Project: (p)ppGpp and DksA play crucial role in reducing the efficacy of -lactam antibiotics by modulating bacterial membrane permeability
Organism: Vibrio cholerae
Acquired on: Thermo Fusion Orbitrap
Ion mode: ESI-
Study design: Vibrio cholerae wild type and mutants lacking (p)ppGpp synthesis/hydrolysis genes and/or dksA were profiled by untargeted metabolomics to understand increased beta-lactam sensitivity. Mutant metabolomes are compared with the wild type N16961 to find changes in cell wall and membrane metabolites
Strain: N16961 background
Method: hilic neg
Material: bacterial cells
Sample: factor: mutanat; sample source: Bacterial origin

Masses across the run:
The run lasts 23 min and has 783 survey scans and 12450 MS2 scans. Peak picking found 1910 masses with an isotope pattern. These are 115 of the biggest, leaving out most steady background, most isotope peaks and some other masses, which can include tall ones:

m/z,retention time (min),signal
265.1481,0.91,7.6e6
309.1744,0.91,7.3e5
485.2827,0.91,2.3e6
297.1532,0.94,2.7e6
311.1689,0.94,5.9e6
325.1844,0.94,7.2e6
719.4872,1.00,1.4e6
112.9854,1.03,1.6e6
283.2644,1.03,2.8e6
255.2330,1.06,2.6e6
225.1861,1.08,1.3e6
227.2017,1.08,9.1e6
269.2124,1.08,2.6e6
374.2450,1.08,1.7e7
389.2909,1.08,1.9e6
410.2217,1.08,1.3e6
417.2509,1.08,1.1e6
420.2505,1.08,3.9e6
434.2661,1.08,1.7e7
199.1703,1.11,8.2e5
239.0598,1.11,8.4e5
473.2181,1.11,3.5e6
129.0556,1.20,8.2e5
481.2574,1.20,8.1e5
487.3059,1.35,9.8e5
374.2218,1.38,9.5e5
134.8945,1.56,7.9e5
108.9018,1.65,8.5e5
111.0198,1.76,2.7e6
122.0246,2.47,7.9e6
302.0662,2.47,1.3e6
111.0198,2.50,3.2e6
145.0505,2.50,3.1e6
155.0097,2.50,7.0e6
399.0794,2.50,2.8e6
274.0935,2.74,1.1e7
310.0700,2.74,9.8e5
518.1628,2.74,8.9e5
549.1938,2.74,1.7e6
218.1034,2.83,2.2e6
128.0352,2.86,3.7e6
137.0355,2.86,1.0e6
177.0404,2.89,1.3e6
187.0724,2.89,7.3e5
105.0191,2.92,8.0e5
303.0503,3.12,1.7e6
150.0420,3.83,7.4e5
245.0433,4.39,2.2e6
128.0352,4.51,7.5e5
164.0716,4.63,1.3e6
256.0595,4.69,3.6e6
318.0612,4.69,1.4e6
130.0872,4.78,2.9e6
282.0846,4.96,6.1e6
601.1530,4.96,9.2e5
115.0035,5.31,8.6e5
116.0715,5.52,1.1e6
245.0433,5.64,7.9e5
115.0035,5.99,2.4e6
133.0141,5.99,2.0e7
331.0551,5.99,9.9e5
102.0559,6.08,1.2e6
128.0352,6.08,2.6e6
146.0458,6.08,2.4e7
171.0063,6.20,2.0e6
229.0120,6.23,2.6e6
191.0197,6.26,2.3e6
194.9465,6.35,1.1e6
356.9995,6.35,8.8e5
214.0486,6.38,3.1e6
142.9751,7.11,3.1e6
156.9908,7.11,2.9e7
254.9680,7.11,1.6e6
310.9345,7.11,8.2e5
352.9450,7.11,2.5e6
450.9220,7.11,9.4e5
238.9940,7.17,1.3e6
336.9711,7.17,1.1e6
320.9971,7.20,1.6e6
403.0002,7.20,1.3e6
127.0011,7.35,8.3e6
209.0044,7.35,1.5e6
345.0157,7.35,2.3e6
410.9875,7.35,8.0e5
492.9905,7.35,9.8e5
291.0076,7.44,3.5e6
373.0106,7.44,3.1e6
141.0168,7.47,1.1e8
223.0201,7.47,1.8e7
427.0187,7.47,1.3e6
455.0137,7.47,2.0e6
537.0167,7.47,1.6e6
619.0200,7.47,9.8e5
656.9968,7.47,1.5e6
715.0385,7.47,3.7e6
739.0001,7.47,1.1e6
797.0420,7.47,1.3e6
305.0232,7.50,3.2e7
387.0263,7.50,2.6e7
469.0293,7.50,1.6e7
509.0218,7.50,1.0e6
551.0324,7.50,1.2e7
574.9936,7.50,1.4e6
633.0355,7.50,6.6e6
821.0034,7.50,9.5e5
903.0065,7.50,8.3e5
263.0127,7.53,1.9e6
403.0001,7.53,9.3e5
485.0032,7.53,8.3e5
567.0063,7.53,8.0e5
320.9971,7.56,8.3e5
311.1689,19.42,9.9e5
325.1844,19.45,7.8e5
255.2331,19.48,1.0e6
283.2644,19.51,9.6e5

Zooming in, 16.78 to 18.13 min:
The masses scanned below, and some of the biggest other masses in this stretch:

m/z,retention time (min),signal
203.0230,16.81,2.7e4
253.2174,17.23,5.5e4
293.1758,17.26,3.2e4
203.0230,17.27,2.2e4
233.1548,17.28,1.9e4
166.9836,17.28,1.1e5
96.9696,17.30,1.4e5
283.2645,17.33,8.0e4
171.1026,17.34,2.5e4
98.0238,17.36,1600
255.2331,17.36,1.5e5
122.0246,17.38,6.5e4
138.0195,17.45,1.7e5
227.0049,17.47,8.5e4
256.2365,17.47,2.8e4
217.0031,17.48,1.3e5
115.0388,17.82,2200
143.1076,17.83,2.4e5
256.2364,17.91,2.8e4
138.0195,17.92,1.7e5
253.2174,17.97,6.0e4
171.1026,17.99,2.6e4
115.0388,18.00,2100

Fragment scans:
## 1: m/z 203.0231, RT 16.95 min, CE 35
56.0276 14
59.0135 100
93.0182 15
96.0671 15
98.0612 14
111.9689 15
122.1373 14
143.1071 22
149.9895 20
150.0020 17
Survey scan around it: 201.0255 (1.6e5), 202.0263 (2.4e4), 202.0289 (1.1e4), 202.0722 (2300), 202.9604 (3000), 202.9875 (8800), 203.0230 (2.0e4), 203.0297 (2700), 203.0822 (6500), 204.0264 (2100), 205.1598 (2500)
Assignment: Tentative formulas, best first: C6H8N2O4P- 0.14. The spectrum may be mixed.

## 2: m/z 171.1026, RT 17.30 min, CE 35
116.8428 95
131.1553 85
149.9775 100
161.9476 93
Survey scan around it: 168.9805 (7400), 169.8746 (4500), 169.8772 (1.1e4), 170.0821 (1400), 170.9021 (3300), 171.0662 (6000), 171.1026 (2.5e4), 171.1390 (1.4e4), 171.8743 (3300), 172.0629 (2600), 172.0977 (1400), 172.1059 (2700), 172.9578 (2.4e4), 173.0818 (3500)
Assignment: Tentative composition C9H15O3-. Much of the strong signal is not assigned to this ion.

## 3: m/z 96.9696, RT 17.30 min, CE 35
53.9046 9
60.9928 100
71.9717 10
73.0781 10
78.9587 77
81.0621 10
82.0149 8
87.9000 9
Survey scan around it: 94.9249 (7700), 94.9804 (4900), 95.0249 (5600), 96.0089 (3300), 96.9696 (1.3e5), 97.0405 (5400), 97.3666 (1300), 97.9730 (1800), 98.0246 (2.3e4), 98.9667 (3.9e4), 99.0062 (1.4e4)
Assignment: Ion CH2ClO3-, likely [M-H]- of CH3ClO3; structure open. This scan alone may not settle the call. Estimated probability 0.73.
Candidates, with the chance of each:
  chloromethanetriol, OC(O)(O)Cl as [M-H]- (0.19)
  Carbonic acid, O=C(O)O as [M+Cl]- (0.07)
  none of these (0.74)
Peaks:
  60.9928 CHO3- loss of HCl
  78.9587 CClO2- loss of H2O

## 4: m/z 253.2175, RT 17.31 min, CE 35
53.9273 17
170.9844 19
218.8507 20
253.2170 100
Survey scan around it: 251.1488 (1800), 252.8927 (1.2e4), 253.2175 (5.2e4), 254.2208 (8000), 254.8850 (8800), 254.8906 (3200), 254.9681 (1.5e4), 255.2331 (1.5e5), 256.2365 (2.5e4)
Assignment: Tentative composition C16H29O2-.

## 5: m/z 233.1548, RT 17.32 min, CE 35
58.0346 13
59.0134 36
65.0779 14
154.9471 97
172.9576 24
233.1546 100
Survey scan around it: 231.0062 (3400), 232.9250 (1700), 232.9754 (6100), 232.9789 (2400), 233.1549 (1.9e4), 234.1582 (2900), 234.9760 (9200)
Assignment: Tentative composition C15H21O2-. This scan alone may not settle the call. Much of the strong signal is not assigned to this ion.

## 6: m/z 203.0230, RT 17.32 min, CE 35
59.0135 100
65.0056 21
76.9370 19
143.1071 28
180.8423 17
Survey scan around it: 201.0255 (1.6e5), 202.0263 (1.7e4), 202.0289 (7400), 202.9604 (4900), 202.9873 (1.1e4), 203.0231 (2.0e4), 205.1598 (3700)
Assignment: Tentative formulas, best first: C4H11O7S- 0.10.

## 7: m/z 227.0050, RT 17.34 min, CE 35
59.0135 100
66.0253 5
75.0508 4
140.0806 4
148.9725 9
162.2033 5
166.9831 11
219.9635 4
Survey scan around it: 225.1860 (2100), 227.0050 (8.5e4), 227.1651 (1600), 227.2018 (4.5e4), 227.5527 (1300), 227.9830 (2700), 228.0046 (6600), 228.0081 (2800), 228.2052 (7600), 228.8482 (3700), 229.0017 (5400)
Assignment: Precursor loses C2H4O2 to 166.9831. Tentative formulas, best first: C6H11O5S2- 0.17.

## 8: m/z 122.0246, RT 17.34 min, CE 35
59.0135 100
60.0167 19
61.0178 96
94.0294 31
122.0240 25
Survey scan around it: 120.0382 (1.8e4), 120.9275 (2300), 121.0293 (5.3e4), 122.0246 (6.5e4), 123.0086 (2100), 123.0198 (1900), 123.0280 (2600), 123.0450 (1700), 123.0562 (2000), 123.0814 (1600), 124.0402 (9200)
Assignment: Ion C6H4NO2-, likely [M-H]- of C6H5NO2; structure open.

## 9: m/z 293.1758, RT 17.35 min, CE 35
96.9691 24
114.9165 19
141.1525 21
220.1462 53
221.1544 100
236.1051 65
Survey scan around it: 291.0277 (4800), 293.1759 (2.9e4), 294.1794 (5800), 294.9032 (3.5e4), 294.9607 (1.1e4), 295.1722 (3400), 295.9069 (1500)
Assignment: Tentative formulas, best first: C17H25O4- 0.80.

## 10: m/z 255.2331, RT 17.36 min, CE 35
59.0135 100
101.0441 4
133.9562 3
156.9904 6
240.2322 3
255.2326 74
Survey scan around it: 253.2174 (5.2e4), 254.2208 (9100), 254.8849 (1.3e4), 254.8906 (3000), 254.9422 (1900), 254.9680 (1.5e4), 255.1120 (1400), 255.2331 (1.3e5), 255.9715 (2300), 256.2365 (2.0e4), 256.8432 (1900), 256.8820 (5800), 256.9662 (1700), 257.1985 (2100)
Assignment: Ion C16H31O2-, likely [M-H]- of C16H32O2; structure open. Estimated probability 0.73.
Candidates for C16H32O2 [M-H]-, with the chance of each:
  Tetradecyl acetate, CCCCCCCCCCCCCCOC(C)=O (0.25)
  tetradecan-2-yl acetate, CCCCCCCCCCCCC(C)OC(C)=O (0.04)
  tetradecan-6-yl acetate, CCCCCCCCC(CCCCC)OC(C)=O (0.03)
  tetradecan-7-yl acetate, CCCCCCCC(CCCCCC)OC(C)=O (0.03)
  none of these (0.65)
Peaks:
  59.0135 C2H3O2- loss of C14H28
  255.2326 precursor

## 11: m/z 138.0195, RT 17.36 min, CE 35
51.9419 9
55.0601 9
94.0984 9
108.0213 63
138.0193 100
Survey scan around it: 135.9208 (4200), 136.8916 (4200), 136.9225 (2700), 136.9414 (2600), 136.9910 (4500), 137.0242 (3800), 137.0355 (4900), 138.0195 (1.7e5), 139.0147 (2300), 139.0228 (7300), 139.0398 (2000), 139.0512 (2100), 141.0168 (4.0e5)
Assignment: Ion C6H4NO3-, likely [M-H]- of C6H5NO3; structure open.

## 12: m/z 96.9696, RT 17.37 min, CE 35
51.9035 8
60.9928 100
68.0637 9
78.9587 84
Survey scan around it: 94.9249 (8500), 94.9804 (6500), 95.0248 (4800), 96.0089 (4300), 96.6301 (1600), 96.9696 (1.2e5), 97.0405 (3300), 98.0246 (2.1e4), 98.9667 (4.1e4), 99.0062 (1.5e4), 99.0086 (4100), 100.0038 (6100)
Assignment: Ion CH2ClO3-, likely [M-H]- of CH3ClO3; structure open. This scan alone may not settle the call. Estimated probability 0.78.
Candidates, with the chance of each:
  chloromethanetriol, OC(O)(O)Cl as [M-H]- (0.28)
  Carbonic acid, O=C(O)O as [M+Cl]- (0.09)
  none of these (0.63)
Peaks:
  60.9928 CHO3- loss of HCl
  78.9587 CClO2- loss of H2O

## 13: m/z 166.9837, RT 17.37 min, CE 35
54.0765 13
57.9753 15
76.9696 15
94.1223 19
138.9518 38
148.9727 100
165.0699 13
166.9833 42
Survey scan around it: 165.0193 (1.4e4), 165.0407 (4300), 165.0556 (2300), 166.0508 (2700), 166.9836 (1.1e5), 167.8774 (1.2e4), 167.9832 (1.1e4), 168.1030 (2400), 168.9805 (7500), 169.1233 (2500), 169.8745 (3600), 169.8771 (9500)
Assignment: Likely inorganic or metal-containing ion. This scan alone may not settle the call. Estimated probability 0.78.

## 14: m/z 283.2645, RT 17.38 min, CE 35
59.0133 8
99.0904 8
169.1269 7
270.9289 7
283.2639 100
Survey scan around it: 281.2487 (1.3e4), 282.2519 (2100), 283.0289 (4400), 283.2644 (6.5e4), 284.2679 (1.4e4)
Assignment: Ion C18H35O2-, likely [M-H]- of C18H36O2; structure open.

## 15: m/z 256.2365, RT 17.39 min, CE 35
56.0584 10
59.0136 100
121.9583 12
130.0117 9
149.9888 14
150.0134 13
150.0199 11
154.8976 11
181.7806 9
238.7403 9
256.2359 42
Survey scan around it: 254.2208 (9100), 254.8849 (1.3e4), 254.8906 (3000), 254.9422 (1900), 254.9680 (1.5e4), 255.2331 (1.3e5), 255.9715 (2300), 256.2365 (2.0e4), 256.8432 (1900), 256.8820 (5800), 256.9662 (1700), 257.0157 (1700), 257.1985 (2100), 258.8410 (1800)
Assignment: The ion is C16H31O2-. What was isolated is the M+1 isotope of that ion. Estimated probability 0.98.

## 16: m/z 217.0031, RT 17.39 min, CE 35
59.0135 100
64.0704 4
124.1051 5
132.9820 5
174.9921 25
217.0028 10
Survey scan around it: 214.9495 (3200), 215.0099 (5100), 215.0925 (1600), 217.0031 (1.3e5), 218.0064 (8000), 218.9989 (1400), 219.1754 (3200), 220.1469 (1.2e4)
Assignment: Precursor loses C2H2O to 174.9921. Tentative formulas, best first: C4H11O6P2- 0.15.

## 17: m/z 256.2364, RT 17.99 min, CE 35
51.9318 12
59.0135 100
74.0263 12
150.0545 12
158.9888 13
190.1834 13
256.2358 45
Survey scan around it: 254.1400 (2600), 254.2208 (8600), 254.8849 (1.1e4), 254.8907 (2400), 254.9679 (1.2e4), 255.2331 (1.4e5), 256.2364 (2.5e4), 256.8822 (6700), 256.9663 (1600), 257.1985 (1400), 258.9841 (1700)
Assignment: Ion C16H31O2-, likely [M-H]- of C16H32O2; structure open. Estimated probability 0.88. Likely class: Fatty Acyls. What was isolated is the M+1 isotope of that ion.

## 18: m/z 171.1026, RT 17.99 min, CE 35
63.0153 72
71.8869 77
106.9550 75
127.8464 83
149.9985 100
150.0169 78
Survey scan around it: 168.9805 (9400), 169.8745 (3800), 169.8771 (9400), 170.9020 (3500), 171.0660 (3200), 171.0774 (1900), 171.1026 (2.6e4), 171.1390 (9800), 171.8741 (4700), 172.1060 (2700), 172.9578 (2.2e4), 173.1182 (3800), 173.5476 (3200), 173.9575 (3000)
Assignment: Tentative composition C9H15O3-. Much of the strong signal is not assigned to this ion.

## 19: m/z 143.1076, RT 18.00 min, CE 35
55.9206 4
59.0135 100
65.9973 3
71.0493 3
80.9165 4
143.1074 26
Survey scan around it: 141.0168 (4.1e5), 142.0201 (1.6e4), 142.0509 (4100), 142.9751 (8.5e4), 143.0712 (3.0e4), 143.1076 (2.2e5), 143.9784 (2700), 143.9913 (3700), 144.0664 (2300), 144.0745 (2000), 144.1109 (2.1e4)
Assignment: Ion C8H15O2-, likely [M-H]- of C8H16O2; structure open. Estimated probability 0.87.
Candidates for C8H16O2 [M-H]-, with the chance of each:
  Hexyl acetate, CCCCCCOC(C)=O (0.25)
  none of these (0.75)
Peaks:
  59.0135 C2H3O2- loss of C6H12
  143.1074 precursor

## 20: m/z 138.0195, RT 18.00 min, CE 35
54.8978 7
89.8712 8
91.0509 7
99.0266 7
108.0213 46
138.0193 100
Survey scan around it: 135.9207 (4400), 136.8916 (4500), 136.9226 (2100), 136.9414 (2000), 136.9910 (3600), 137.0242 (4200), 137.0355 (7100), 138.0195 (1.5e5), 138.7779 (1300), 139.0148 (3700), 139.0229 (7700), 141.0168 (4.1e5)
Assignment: Ion C6H4NO3-, likely [M-H]- of C6H5NO3; structure open.

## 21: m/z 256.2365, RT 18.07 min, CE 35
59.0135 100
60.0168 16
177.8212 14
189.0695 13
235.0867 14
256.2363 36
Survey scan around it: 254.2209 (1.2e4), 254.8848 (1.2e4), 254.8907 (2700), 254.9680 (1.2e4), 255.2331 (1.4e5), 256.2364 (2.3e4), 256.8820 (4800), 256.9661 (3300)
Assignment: Ion C16H31O2-, likely [M-H]- of C16H32O2; structure open. Estimated probability 0.88. Likely class: Fatty Acyls. What was isolated is the M+1 isotope of that ion.

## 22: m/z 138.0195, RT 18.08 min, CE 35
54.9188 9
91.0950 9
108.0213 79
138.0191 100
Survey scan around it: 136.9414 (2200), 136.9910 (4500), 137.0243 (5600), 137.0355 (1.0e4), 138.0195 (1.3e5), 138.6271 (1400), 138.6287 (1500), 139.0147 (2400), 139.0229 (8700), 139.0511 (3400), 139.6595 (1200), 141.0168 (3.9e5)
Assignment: Ion C6H4NO3-, likely [M-H]- of C6H5NO3; structure open.

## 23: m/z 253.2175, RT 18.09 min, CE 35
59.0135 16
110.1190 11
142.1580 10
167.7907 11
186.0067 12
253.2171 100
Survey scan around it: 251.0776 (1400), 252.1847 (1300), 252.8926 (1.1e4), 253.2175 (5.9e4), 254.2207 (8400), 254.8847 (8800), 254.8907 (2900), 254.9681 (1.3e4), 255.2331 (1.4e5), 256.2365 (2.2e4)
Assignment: Tentative composition C16H29O2-.

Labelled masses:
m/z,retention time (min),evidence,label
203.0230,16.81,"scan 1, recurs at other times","no label (perhaps background, or a peak's tail)"
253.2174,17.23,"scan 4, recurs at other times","tentatively C16H29O2- (perhaps background, or a peak's tail)"
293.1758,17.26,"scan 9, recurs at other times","no label (perhaps background, or a peak's tail)"
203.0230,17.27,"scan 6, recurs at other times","no label (perhaps background, or a peak's tail)"
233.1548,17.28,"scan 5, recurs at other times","tentatively C15H21O2- (the spectrum may be mixed) (perhaps background, or a peak's tail)"
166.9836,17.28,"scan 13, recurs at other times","probably an inorganic or metal-containing ion (perhaps background, or a peak's tail)"
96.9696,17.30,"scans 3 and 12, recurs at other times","probably CH3ClO3 [M-H]- (perhaps background, or a peak's tail)"
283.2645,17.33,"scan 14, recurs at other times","probably C18H36O2 [M-H]- (perhaps background, or a peak's tail)"
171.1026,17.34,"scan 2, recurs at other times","tentatively C9H15O3- (the spectrum may be mixed) (perhaps background, or a peak's tail)"
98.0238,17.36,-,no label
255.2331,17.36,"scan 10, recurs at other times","probably C16H32O2 [M-H]- (perhaps background, or a peak's tail)"
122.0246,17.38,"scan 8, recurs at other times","probably C6H5NO2 [M-H]- (perhaps background, or a peak's tail)"
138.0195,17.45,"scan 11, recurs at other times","probably C6H5NO3 [M-H]- (perhaps background, or a peak's tail)"
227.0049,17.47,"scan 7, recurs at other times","no label (perhaps background, or a peak's tail)"
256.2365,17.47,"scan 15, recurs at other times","perhaps an isotope peak of C16H31O2- (perhaps background, or a peak's tail)"
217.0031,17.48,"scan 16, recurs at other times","no label (perhaps background, or a peak's tail)"
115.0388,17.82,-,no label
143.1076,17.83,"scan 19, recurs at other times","probably C8H16O2 [M-H]- (perhaps background, or a peak's tail)"
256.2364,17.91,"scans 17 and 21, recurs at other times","perhaps an isotope peak of C16H31O2- (perhaps background, or a peak's tail)"
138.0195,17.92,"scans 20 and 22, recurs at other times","probably C6H5NO3 [M-H]- (perhaps background, or a peak's tail)"
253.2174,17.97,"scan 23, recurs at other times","tentatively C16H29O2- (perhaps background, or a peak's tail)"
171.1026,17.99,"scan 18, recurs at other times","tentatively C9H15O3- (the spectrum may be mixed) (perhaps background, or a peak's tail)"
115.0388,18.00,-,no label